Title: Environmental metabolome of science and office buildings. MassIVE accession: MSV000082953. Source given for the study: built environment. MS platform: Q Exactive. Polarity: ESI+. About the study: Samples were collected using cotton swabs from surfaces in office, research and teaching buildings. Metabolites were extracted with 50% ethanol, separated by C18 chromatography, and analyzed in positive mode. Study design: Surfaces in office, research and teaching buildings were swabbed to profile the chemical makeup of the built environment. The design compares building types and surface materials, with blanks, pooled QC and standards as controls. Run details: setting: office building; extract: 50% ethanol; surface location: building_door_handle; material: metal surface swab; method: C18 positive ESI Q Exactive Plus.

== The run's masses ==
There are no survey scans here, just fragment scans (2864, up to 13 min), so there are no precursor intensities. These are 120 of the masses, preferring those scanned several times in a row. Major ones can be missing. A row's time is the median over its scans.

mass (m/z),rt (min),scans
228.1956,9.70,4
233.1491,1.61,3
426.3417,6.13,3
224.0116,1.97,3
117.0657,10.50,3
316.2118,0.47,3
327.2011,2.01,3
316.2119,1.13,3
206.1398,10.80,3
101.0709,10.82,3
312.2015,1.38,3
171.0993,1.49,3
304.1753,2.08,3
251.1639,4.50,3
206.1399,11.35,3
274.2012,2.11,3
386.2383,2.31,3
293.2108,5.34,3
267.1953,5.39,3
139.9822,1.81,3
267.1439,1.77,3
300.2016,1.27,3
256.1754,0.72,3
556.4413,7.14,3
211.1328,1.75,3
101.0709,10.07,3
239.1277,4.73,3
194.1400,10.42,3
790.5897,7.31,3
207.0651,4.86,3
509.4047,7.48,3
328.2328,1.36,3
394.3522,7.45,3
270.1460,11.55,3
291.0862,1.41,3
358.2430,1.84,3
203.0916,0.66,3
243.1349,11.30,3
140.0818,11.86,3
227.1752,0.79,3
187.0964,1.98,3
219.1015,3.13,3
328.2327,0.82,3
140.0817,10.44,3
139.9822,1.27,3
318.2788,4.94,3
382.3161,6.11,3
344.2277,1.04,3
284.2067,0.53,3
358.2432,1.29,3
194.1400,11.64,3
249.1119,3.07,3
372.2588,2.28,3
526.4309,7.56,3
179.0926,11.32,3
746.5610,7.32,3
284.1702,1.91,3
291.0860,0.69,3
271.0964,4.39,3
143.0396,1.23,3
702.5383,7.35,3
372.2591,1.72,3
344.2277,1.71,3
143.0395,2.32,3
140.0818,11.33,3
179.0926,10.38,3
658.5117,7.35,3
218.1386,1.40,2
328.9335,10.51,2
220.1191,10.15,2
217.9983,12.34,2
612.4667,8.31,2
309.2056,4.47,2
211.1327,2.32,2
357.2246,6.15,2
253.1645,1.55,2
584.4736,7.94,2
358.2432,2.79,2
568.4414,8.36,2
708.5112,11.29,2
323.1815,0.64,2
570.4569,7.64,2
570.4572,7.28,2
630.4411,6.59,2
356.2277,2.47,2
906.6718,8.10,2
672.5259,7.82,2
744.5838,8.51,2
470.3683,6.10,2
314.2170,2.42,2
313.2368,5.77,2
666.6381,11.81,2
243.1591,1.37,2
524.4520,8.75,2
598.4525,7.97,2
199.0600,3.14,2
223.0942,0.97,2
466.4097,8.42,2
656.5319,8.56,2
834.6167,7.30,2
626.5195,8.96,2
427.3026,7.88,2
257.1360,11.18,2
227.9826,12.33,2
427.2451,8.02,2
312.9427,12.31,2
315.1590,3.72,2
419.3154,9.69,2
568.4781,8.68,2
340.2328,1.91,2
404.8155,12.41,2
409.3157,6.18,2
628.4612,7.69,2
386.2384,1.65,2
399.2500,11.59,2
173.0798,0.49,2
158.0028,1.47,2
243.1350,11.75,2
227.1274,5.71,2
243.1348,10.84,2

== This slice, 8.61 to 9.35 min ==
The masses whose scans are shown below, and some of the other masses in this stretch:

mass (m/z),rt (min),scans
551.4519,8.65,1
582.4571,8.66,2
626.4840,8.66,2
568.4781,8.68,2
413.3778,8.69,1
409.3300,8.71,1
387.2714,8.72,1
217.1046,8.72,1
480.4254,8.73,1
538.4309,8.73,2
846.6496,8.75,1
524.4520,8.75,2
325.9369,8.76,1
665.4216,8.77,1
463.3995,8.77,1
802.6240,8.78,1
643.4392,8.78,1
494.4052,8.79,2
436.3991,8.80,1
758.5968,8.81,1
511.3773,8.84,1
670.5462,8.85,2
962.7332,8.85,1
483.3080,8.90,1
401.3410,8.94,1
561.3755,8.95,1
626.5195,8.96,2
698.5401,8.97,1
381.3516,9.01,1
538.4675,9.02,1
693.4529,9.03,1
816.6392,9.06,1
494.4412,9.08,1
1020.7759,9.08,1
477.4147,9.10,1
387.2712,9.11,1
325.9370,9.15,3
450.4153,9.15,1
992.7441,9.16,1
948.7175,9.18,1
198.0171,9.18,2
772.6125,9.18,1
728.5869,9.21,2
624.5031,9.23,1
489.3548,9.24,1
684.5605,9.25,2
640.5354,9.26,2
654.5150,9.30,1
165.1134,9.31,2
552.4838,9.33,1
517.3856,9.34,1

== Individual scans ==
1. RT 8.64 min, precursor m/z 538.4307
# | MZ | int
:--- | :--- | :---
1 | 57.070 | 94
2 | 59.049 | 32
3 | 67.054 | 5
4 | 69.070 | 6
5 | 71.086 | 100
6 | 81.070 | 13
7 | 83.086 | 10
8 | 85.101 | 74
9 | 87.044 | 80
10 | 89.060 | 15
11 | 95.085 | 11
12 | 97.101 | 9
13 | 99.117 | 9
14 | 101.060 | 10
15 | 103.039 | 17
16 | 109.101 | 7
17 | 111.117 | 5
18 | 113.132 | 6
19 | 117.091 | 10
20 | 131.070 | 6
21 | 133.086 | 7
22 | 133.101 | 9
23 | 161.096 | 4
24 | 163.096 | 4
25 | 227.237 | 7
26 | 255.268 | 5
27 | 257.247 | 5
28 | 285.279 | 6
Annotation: Likely formula C28H56O8 ([M+NH4]+, ion C28H60NO8+). This ion alone may not settle the call. Confidence 0.77.
Peak assignments:
- 285.279 = C18H37O2+
- 257.247 = C16H33O2+
- 255.268 = C17H35O+
- 227.237 = C15H31O+
- 163.096 = C7H15O4+
- 133.101 = C10H13+
- 131.070 = C6H11O3+
- 117.091 = C6H13O2+
- 113.132 = C8H17+
- 111.117 = C8H15+
- 109.101 = C8H13+
- 103.039 = C4H7O3+
- 101.060 = C5H9O2+
- 99.117 = C7H15+
- 97.101 = C7H13+
- 95.085 = C7H11+
- 87.044 = C4H7O2+
- 85.101 = C6H13+
- 83.086 = C6H11+
- 81.070 = C6H9+
- 71.086 = C5H11+
- 69.070 = C5H9+
- 67.054 = C5H7+
- 59.049 = C3H7O+
- 57.070 = C4H9+

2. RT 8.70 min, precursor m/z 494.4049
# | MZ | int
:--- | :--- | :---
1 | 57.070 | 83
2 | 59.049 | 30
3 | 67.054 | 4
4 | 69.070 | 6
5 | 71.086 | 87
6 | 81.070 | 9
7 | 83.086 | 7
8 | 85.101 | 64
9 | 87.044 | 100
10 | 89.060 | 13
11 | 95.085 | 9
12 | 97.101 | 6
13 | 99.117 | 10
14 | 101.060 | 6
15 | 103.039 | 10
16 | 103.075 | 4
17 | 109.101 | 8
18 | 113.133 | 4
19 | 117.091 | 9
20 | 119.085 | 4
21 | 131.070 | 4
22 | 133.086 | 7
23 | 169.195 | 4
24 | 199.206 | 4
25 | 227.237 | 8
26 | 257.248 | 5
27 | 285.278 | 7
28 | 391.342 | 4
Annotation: Likely formula C26H52O7 ([M+NH4]+, ion C26H56NO7+). Confidence 0.88.
Ranked candidates for C26H52O7 [M+NH4]+:
- CCCCCCCCCCCCCCCCOCCOCCOCCOCCOCC(=O)O, p=0.15
- none of these, p=0.85
Peak assignments:
- 391.342 = C22H47O5+ (C4H9NO2 lost)
- 285.278 = C18H37O2+
- 257.248 = C16H33O2+
- 227.237 = C15H31O+
- 199.206 = C13H27O+
- 119.085 = C9H11+
- 117.091 = C6H13O2+
- 113.133 = C8H17+
- 109.101 = C8H13+
- 103.075 = C5H11O2+
- 103.039 = C4H7O3+
- 101.060 = C5H9O2+
- 99.117 = C7H15+
- 97.101 = C7H13+
- 95.085 = C7H11+
- 87.044 = C4H7O2+
- 85.101 = C6H13+
- 83.086 = C6H11+
- 81.070 = C6H9+
- 71.086 = C5H11+
- 69.070 = C5H9+
- 59.049 = C3H7O+
- 57.070 = C4H9+

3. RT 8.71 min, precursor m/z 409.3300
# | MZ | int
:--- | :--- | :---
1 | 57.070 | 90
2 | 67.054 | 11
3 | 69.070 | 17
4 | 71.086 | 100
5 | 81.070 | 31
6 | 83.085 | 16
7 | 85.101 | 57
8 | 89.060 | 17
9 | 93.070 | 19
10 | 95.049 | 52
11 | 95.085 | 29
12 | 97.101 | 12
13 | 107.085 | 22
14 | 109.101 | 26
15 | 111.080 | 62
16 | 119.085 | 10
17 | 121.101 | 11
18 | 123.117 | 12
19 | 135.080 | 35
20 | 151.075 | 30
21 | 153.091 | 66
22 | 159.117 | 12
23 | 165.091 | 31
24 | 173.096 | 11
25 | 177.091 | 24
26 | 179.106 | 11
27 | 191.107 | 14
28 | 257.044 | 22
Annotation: Tentative composition C25H45O4+. This ion alone may not settle the call. Confidence 0.59.
Peak assignments:
- 191.107 = C12H15O2+
- 179.106 = C11H15O2+
- 177.091 = C11H13O2+
- 173.096 = C12H13O+
- 165.091 = C10H13O2+
- 159.117 = C12H15+
- 153.091 = C9H13O2+
- 151.075 = C9H11O2+
- 135.080 = C9H11O+
- 123.117 = C9H15+
- 121.101 = C9H13+
- 119.085 = C9H11+
- 111.080 = C7H11O+
- 109.101 = C8H13+
- 107.085 = C8H11+
- 97.101 = C7H13+
- 95.085 = C7H11+
- 95.049 = C6H7O+
- 93.070 = C7H9+
- 85.101 = C6H13+
- 83.085 = C6H11+
- 81.070 = C6H9+
- 71.086 = C5H11+
- 69.070 = C5H9+
- 67.054 = C5H7+
- 57.070 = C4H9+

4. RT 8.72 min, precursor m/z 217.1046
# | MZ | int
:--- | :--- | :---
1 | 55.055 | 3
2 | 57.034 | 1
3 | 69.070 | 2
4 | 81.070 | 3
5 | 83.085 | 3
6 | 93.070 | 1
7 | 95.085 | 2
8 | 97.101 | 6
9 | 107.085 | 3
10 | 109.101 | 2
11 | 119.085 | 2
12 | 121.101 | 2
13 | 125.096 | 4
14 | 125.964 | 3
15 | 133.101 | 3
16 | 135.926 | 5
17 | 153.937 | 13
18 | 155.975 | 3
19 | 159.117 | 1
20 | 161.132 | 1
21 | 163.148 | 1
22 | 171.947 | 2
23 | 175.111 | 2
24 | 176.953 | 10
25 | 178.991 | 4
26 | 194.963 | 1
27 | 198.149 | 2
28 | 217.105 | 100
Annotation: Tentative composition C8H18NaO5+.

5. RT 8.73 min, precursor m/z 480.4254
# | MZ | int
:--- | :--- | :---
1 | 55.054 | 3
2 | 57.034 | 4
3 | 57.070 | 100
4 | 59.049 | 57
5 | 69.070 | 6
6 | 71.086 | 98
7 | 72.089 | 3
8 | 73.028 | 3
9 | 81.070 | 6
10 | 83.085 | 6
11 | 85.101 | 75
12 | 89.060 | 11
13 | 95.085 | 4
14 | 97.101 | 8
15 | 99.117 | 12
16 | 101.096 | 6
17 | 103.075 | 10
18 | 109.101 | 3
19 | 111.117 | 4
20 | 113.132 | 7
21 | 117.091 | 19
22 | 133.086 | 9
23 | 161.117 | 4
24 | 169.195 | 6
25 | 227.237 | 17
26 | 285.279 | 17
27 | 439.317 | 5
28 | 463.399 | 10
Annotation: Tentatively CCCCCCCCCCCCCOCC(C)OCC(C)OCC(C)OCCOCCO or a related isomer (C26H54O6, [M+NH4]+). Confidence 0.51. Likely class: Organooxygen compounds.
Ranked candidates for C26H54O6 [M+NH4]+:
- CCCCCCCCCCCCCOCC(C)OCC(C)OCC(C)OCCOCCO, p=0.35
- CCCCCCCCCCCCCCOCC(C)OCC(C)OCCOCCOCCO, p=0.05
- none of these, p=0.60
Peak assignments:
- 463.399 = C26H55O6+ (NH3 lost)
- 227.237 = C15H31O+
- 169.195 = C12H25+
- 161.117 = C8H17O3+
- 117.091 = C6H13O2+
- 113.132 = C8H17+
- 111.117 = C8H15+
- 103.075 = C5H11O2+
- 101.096 = C6H13O+
- 99.117 = C7H15+
- 97.101 = C7H13+
- 95.085 = C7H11+
- 85.101 = C6H13+
- 83.085 = C6H11+
- 81.070 = C6H9+
- 71.086 = C5H11+
- 69.070 = C5H9+
- 59.049 = C3H7O+
- 57.070 = C4H9+
- 57.034 = C3H5O+

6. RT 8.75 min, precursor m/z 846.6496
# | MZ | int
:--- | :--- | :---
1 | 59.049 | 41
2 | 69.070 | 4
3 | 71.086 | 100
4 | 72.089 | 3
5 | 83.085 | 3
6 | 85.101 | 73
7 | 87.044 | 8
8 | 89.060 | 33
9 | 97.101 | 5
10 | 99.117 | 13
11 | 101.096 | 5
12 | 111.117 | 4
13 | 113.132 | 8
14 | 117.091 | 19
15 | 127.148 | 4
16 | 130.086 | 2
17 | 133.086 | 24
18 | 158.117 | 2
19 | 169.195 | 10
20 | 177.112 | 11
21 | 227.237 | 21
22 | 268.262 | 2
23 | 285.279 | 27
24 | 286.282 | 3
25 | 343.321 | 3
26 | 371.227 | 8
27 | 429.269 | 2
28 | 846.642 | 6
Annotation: Likely formula C43H88O14 ([M+NH4]+, ion C43H92NO14+). Confidence 0.82.
Ranked candidates for C43H88O14 [M+NH4]+:
- CCCCCCCCCCCCOCC(C)OCC(C)OCC(C)OCC(C)OCC(C)OCCOCCOCCOCCOCCOCCOCCOCCO (in silico), p=0.14
- none of these, p=0.86
Peak assignments:
- 846.642 = C43H92NO14+ (precursor)
- 371.227 = C16H35O9+
- 285.279 = C18H37O2+
- 227.237 = C15H31O+
- 177.112 = C8H17O4+
- 169.195 = C12H25+
- 133.086 = C6H13O3+
- 117.091 = C6H13O2+
- 113.132 = C8H17+
- 111.117 = C8H15+
- 101.096 = C6H13O+
- 99.117 = C7H15+
- 97.101 = C7H13+
- 89.060 = C4H9O2+
- 87.044 = C4H7O2+
- 85.101 = C6H13+
- 71.086 = C5H11+
- 59.049 = C3H7O+

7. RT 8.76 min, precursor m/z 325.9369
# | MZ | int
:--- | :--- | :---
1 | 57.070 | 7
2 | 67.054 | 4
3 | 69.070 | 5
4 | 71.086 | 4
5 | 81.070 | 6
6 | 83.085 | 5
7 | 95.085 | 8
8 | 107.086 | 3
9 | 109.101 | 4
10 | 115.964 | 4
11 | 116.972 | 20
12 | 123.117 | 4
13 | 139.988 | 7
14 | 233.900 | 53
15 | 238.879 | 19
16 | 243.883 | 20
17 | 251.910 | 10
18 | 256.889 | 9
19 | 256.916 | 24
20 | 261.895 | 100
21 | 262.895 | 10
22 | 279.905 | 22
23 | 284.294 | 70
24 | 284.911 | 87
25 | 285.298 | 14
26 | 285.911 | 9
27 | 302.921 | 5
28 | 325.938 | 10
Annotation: Reads as inorganic or metal-containing ion. Confidence 0.80.

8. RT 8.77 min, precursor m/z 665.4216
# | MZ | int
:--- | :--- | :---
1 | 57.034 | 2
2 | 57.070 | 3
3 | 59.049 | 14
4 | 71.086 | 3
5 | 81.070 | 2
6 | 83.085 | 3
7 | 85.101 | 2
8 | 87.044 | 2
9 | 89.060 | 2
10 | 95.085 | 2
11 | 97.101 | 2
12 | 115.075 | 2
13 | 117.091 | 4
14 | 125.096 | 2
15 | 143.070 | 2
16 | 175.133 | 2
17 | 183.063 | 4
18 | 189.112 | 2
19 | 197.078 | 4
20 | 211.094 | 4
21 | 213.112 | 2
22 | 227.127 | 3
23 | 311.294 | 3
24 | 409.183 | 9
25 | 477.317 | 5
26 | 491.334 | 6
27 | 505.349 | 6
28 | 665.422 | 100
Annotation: Tentative composition C35H62NaO10+.
Peak assignments:
- 665.422 = C35H62NaO10+ (precursor)
- 505.349 = C28H50NaO6+ (C7H12O4 lost)
- 491.334 = C27H48NaO6+ (C8H14O4 lost)
- 477.317 = C26H46NaO6+ (C9H16O4 lost)
- 409.183 = C19H30NaO8+
- 311.294 = C20H39O2+
- 227.127 = C12H19O4+
- 213.112 = C11H17O4+
- 211.094 = C9H16NaO4+
- 197.078 = C8H14NaO4+
- 189.112 = C9H17O4+
- 183.063 = C7H12NaO4+
- 175.133 = C9H19O3+
- 143.070 = C7H11O3+
- 125.096 = C8H13O+
- 117.091 = C6H13O2+
- 115.075 = C6H11O2+
- 97.101 = C7H13+
- 95.085 = C7H11+
- 87.044 = C4H7O2+
- 85.101 = C6H13+
- 83.085 = C6H11+
- 81.070 = C6H9+
- 71.086 = C5H11+
- 59.049 = C3H7O+
- 57.070 = C4H9+
- 57.034 = C3H5O+

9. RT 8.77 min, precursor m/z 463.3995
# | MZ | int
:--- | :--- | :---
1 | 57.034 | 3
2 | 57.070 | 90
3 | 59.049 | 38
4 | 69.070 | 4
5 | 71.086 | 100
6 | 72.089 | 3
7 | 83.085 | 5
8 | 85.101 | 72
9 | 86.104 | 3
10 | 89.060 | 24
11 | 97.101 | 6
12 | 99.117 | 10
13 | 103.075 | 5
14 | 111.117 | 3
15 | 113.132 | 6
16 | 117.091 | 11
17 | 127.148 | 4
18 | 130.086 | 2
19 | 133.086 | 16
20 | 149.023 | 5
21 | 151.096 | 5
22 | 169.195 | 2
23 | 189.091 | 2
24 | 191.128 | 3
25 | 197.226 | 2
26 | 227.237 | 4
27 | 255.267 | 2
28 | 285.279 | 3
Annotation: Comes out with scan 5, and the two masses fit one molecule, C26H54O6, as [M+NH4]+ there and [M+H]+ here. So this ion is probably C26H55O6+.
Ranked candidates for C26H54O6 [M+H]+:
- CCCCCCCCCCCCCOCC(C)OCC(C)OCC(C)OCCOCCO, p=0.40
- none of these, p=0.60
Peak assignments:
- 151.096 = C6H15O4+
- 117.091 = C6H13O2+
- 113.132 = C8H17+
- 103.075 = C5H11O2+
- 99.117 = C7H15+
- 97.101 = C7H13+
- 85.101 = C6H13+
- 83.085 = C6H11+
- 71.086 = C5H11+
- 69.070 = C5H9+
- 59.049 = C3H7O+
- 57.070 = C4H9+

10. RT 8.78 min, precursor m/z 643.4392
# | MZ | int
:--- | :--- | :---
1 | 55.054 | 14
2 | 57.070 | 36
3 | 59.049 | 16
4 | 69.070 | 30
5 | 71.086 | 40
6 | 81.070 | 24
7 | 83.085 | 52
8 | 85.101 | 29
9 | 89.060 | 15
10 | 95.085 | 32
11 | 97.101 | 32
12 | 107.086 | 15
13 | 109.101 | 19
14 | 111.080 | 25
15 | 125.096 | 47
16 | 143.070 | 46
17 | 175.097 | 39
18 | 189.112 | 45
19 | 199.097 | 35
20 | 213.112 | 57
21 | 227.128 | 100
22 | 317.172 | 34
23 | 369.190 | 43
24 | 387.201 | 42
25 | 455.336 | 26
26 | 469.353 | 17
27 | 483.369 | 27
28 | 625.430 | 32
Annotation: Tentative composition C35H63O10+.
Peak assignments:
- 625.430 = C35H61O9+ (H2O lost)
- 483.369 = C28H51O6+ (C7H12O4 lost)
- 469.353 = C27H49O6+ (C8H14O4 lost)
- 455.336 = C26H47O6+ (C9H16O4 lost)
- 387.201 = C19H31O8+
- 369.190 = C19H29O7+
- 227.128 = C12H19O4+
- 213.112 = C11H17O4+
- 199.097 = C10H15O4+
- 189.112 = C9H17O4+
- 175.097 = C8H15O4+
- 143.070 = C7H11O3+
- 125.096 = C8H13O+
- 111.080 = C7H11O+
- 109.101 = C8H13+
- 107.086 = C8H11+
- 97.101 = C7H13+
- 95.085 = C7H11+
- 85.101 = C6H13+
- 83.085 = C6H11+
- 81.070 = C6H9+
- 71.086 = C5H11+
- 69.070 = C5H9+
- 59.049 = C3H7O+
- 57.070 = C4H9+
- 55.054 = C4H7+

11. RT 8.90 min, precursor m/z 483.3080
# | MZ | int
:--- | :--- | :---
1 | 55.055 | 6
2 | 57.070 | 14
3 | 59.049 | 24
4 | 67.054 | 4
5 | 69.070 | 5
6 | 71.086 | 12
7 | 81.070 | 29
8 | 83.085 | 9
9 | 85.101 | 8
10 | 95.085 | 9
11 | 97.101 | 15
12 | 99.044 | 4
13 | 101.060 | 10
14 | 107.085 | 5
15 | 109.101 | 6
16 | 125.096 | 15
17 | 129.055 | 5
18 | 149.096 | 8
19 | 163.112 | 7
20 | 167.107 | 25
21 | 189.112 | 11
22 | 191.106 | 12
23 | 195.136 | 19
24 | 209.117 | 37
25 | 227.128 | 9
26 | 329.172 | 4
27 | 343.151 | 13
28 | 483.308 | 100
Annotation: Ion formula C28H44NaO5+; adduct and structure open. This ion alone may not settle the call. Confidence 0.92.
Peak assignments:
- 483.308 = C28H44NaO5+ (precursor)
- 343.151 = C18H24NaO5+ (C10H20 lost)
- 329.172 = C18H26NaO4+ (C10H18O lost)
- 227.128 = C12H19O4+
- 209.117 = C12H17O3+
- 195.136 = C10H20NaO2+
- 191.106 = C12H15O2+
- 189.112 = C9H17O4+
- 167.107 = C10H15O2+
- 163.112 = C11H15O+
- 149.096 = C10H13O+
- 129.055 = C6H9O3+
- 125.096 = C8H13O+
- 109.101 = C8H13+
- 107.085 = C8H11+
- 101.060 = C5H9O2+
- 99.044 = C5H7O2+
- 97.101 = C7H13+
- 95.085 = C7H11+
- 85.101 = C6H13+
- 83.085 = C6H11+
- 81.070 = C6H9+
- 71.086 = C5H11+
- 69.070 = C5H9+
- 67.054 = C5H7+
- 59.049 = C3H7O+
- 57.070 = C4H9+
- 55.055 = C4H7+

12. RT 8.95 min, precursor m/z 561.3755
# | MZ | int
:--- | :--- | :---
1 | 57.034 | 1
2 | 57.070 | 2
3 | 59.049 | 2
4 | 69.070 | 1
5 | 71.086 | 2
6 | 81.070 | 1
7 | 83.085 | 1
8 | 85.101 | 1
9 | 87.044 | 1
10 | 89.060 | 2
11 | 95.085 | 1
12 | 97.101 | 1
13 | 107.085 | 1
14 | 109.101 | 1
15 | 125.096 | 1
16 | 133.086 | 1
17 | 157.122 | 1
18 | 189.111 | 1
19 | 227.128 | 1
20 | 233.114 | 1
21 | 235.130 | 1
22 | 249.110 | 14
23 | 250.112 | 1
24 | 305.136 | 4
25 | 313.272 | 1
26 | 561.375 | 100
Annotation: Likely formula C31H54O7 ([M+Na]+, ion C31H54NaO7+). This ion alone may not settle the call. Confidence 0.92.
Peak assignments:
- 561.375 = C31H54NaO7+ (precursor)
- 305.136 = C15H22NaO5+
- 249.110 = C12H18NaO4+
- 235.130 = C12H20NaO3+
- 233.114 = C12H18NaO3+
- 227.128 = C12H19O4+
- 189.111 = C9H17O4+
- 157.122 = C9H17O2+
- 125.096 = C8H13O+
- 109.101 = C8H13+
- 97.101 = C7H13+
- 95.085 = C7H11+
- 85.101 = C6H13+
- 83.085 = C6H11+
- 81.070 = C6H9+
- 71.086 = C5H11+
- 69.070 = C5H9+
- 59.049 = C3H7O+
- 57.070 = C4H9+
- 57.034 = C3H5O+

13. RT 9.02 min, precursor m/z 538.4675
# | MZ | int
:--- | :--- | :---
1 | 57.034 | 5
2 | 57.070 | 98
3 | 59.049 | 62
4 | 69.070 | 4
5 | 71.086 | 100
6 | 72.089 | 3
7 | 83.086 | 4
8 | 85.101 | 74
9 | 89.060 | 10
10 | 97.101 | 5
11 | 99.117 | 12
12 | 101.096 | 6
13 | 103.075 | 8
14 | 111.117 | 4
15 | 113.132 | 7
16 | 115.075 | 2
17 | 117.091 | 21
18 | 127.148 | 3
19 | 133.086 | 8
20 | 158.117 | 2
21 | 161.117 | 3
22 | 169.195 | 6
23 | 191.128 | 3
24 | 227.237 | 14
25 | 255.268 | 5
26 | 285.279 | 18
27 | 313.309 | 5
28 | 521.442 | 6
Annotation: Likely formula C29H60O7 ([M+NH4]+, ion C29H64NO7+). Confidence 0.91.
Ranked candidates for C29H60O7 [M+NH4]+:
- CCCCCCCCCCCCCOCC(C)OCC(C)OCC(C)OCC(C)OCCOCCO, p=0.25
- CCCCCCCCCCCCCCOCC(C)OCC(C)OCC(C)OCCOCCOCCO, p=0.04
- CCCCCCCCCCCCCCCOCC(C)OCC(C)OCCOCCOCCOCCO, p=0.03
- none of these, p=0.68
Peak assignments:
- 521.442 = C29H61O7+ (NH3 lost)
- 285.279 = C18H37O2+
- 255.268 = C17H35O+
- 227.237 = C15H31O+
- 169.195 = C12H25+
- 117.091 = C6H13O2+
- 113.132 = C8H17+
- 103.075 = C5H11O2+
- 101.096 = C6H13O+
- 99.117 = C7H15+
- 97.101 = C7H13+
- 85.101 = C6H13+
- 83.086 = C6H11+
- 71.086 = C5H11+
- 59.049 = C3H7O+
- 57.070 = C4H9+
- 57.034 = C3H5O+

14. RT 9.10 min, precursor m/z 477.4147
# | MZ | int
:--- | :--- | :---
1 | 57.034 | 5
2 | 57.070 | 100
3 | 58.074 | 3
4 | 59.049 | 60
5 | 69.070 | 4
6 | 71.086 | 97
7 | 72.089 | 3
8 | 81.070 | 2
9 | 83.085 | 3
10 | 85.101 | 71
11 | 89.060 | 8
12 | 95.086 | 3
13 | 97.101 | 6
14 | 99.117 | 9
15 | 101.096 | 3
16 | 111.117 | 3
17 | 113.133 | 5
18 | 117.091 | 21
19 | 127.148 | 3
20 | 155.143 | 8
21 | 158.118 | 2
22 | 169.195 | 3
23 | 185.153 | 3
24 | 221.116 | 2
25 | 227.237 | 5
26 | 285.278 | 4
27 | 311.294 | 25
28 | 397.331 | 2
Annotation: Likely formula C27H56O6 ([M+H]+, ion C27H57O6+). Confidence 0.96. Likely class: Organooxygen compounds.
Ranked candidates for C27H56O6 [M+H]+:
- CCCCCCCCCCCCOCC(C)OCC(C)OCC(C)OCC(C)OCC(C)O (in silico), p=0.16
- CCCCCCCCCCCCOC(C)COC(C)COC(C)COC(C)COC(C)CO, p=0.16
- none of these, p=0.68
Peak assignments:
- 285.278 = C18H37O2+ (C9H20O4 lost)
- 227.237 = C15H31O+
- 155.143 = C10H19O+
- 117.091 = C6H13O2+
- 113.133 = C8H17+
- 99.117 = C7H15+
- 97.101 = C7H13+
- 85.101 = C6H13+
- 71.086 = C5H11+
- 59.049 = C3H7O+
- 57.070 = C4H9+
- 57.034 = C3H5O+

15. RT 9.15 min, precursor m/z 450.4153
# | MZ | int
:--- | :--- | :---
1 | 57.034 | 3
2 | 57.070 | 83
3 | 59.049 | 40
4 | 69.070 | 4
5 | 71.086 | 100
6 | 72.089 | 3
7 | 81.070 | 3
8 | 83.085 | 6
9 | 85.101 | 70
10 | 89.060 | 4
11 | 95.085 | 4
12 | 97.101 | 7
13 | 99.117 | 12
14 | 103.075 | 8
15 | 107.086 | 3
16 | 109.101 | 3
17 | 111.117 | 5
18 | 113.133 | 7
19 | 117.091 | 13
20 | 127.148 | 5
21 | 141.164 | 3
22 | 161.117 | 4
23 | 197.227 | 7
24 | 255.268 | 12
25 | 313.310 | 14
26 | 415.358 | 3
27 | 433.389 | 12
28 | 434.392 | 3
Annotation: Likely formula C25H52O5 ([M+NH4]+, ion C25H56NO5+). Confidence 0.91.
Ranked candidates for C25H52O5 [M+NH4]+:
- CCCCCCCCCCCCCOCC(C)OCC(C)OCC(C)OCC(C)O (in silico), p=0.19
- none of these, p=0.81
Peak assignments:
- 433.389 = C25H53O5+ (NH3 lost)
- 197.227 = C14H29+
- 161.117 = C8H17O3+
- 127.148 = C9H19+
- 117.091 = C6H13O2+
- 113.133 = C8H17+
- 111.117 = C8H15+
- 103.075 = C5H11O2+
- 99.117 = C7H15+
- 97.101 = C7H13+
- 85.101 = C6H13+
- 83.085 = C6H11+
- 71.086 = C5H11+
- 59.049 = C3H7O+
- 57.070 = C4H9+

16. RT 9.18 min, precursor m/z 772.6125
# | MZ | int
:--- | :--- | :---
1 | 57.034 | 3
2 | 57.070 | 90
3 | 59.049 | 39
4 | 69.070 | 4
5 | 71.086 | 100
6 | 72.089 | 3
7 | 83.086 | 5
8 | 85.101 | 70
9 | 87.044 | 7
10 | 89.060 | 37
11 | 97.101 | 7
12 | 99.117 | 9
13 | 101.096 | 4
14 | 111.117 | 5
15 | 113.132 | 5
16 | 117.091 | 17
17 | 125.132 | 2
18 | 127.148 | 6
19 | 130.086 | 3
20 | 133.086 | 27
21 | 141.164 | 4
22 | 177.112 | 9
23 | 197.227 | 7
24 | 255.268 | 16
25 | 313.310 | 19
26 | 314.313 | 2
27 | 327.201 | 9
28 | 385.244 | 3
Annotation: Likely formula C40H82O12 ([M+NH4]+, ion C40H86NO12+). Confidence 0.94.
Ranked candidates for C40H82O12 [M+NH4]+:
- CCCCCCCCCCCCCCOCC(C)OCC(C)OCC(C)OCC(C)OCCOCCOCCOCCOCCOCCOCCO (in silico), p=0.12
- CCCCCCCCCCCCOCC(C)OCC(C)OCC(C)OCC(C)OCC(C)OCC(C)OCCOCCOCCOCCOCCO, p=0.05
- CCCCCCCCCCCCCOCC(C)OCC(C)OCC(C)OCC(C)OCC(C)OCCOCCOCCOCCOCCOCCO, p=0.03
- none of these, p=0.80
Peak assignments:
- 327.201 = C14H31O8+
- 313.310 = C20H41O2+
- 255.268 = C17H35O+
- 197.227 = C14H29+
- 177.112 = C8H17O4+
- 141.164 = C10H21+
- 133.086 = C6H13O3+
- 127.148 = C9H19+
- 117.091 = C6H13O2+
- 113.132 = C8H17+
- 111.117 = C8H15+
- 99.117 = C7H15+
- 97.101 = C7H13+
- 89.060 = C4H9O2+
- 87.044 = C4H7O2+
- 85.101 = C6H13+
- 83.086 = C6H11+
- 71.086 = C5H11+
- 69.070 = C5H9+
- 59.049 = C3H7O+
- 57.070 = C4H9+

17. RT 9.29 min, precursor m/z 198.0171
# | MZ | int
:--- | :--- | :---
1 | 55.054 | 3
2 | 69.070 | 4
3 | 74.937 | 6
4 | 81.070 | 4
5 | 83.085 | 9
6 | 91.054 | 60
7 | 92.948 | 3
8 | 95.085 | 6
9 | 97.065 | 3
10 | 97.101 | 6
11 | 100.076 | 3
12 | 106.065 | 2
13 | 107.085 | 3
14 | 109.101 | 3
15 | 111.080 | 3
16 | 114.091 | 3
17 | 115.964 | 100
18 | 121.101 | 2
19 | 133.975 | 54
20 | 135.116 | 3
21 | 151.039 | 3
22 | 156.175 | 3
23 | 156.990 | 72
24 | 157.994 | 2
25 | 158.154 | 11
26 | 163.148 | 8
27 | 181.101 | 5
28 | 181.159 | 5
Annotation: No confident match or formula.

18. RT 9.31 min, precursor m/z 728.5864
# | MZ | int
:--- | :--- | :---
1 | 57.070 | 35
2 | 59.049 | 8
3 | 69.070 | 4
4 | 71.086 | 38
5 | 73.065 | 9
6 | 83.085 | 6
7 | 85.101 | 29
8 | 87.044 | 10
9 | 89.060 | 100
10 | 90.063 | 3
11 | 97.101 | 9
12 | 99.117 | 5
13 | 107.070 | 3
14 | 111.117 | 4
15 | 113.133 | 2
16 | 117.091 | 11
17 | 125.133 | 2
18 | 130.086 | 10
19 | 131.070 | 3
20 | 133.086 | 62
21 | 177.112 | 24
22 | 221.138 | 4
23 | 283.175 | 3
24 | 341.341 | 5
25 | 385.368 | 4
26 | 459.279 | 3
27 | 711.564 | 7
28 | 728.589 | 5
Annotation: Tentatively CCCCCCCCCCCCCCCCCCOCCOCCOCCOCCOCCOCCOCCOCCOCCOCCO or a related isomer (C38H78O11, [M+NH4]+). Confidence 0.68.
Peak assignments:
- 728.589 = C38H82NO11+ (precursor)
- 385.368 = C24H49O3+
- 341.341 = C22H45O2+
- 117.091 = C6H13O2+
- 111.117 = C8H15+
- 99.117 = C7H15+
- 97.101 = C7H13+
- 87.044 = C4H7O2+
- 85.101 = C6H13+
- 83.085 = C6H11+
- 73.065 = C4H9O+
- 71.086 = C5H11+
- 59.049 = C3H7O+
- 57.070 = C4H9+

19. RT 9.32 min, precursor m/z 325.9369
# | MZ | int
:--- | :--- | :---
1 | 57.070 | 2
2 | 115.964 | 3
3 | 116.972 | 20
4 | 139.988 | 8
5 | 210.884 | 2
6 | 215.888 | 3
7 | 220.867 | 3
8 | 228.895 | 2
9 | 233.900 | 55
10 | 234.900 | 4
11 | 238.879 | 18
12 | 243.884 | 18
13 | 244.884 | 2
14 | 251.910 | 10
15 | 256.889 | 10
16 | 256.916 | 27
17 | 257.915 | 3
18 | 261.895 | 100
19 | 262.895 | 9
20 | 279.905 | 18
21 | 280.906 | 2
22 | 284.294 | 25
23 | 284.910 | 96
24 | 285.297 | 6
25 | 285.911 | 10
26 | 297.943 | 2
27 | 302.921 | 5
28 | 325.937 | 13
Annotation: Reads as inorganic or metal-containing ion. Confidence 0.80.

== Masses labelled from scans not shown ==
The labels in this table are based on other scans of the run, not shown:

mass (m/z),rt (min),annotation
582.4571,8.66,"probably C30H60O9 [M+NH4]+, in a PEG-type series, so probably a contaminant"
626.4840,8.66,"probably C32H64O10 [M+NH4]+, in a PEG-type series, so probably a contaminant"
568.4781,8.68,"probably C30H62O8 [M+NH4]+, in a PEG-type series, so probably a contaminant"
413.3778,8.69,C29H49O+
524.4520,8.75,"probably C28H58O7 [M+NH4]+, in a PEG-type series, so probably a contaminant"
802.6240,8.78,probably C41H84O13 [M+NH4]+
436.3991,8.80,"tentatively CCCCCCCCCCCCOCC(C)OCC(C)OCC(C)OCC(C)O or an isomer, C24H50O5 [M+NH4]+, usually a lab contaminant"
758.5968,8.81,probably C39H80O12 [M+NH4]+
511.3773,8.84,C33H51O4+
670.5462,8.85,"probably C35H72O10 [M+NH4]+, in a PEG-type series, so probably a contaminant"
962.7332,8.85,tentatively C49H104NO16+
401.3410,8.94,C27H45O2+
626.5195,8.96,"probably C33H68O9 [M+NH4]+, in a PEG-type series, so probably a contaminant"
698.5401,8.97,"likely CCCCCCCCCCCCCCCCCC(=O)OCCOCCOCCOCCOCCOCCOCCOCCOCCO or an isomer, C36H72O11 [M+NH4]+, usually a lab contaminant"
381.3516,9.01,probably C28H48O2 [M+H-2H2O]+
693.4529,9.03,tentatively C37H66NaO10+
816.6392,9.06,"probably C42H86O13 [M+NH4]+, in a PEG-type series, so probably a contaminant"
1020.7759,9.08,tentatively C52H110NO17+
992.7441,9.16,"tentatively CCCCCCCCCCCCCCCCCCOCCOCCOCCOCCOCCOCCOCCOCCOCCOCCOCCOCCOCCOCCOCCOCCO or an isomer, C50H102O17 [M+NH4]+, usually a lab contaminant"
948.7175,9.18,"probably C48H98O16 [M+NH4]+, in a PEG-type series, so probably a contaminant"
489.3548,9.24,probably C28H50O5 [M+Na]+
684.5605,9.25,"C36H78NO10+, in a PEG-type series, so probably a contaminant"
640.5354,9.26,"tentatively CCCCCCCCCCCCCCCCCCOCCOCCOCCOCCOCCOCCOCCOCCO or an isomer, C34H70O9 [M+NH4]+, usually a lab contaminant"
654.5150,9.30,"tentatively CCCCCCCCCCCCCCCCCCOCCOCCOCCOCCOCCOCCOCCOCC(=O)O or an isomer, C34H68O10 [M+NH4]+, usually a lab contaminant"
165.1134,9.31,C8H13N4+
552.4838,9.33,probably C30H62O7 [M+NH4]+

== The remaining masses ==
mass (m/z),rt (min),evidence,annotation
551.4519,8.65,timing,"probably [M+H]+ of the molecule that gives 568.4781 (C30H62O8), in a PEG-type series, so probably a contaminant"
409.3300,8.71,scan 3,tentatively C25H45O4+
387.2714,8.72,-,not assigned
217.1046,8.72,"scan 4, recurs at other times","tentatively C8H18NaO5+ (perhaps background, or a peak's tail)"
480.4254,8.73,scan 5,"tentatively CCCCCCCCCCCCCOCC(C)OCC(C)OCC(C)OCCOCCO or an isomer, C26H54O6 [M+NH4]+, usually a lab contaminant"
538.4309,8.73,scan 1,"probably C28H56O8 [M+NH4]+, in a PEG-type series, so probably a contaminant"
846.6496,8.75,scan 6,probably C43H88O14 [M+NH4]+
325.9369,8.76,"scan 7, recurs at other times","probably an inorganic or metal-containing ion (perhaps background, or a peak's tail)"
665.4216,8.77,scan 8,tentatively C35H62NaO10+
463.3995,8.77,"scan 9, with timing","probably [M+H]+ of the molecule that gives 480.4254 (tentatively CCCCCCCCCCCCCOCC(C)OCC(C)OCC(C)OCCOCCO or an isomer), usually a lab contaminant"
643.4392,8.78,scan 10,tentatively C35H63O10+
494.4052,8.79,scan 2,"probably C26H52O7 [M+NH4]+, in a PEG-type series, so probably a contaminant"
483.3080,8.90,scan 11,probably C28H44NaO5+
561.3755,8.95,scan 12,probably C31H54O7 [M+Na]+
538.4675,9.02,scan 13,"probably C29H60O7 [M+NH4]+, in a PEG-type series, so probably a contaminant"
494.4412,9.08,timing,probably [M+NH4]+ of the molecule that gives 477.4147 (C27H56O6)
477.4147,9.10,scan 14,probably C27H56O6 [M+H]+
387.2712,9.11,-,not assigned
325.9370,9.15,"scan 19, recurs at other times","probably an inorganic or metal-containing ion (perhaps background, or a peak's tail)"
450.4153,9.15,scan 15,"probably C25H52O5 [M+NH4]+, in a PEG-type series, so probably a contaminant"
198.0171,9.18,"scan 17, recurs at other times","not assigned (perhaps background, or a peak's tail)"
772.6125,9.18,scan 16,"probably C40H82O12 [M+NH4]+, in a PEG-type series, so probably a contaminant"
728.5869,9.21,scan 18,"tentatively CCCCCCCCCCCCCCCCCCOCCOCCOCCOCCOCCOCCOCCOCCOCCOCCO or an isomer, C38H78O11 [M+NH4]+, usually a lab contaminant"
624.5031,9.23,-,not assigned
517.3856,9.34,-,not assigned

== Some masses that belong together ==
- At 8.68 min, 2 masses probably come from one molecule, C30H62O8, in a PEG-type series, so probably a contaminant: 568.4781 [M+NH4]+ and 551.4519 [M+H]+.
- At 8.73 min, 2 masses probably come from one molecule, tentatively CCCCCCCCCCCCCOCC(C)OCC(C)OCC(C)OCCOCCO or an isomer (C26H54O6), usually a lab contaminant: 480.4254 [M+NH4]+ and 463.3995 [M+H]+.
- At 9.10 min, 2 masses probably come from one molecule, C27H56O6: 477.4147 [M+H]+ and 494.4412 [M+NH4]+.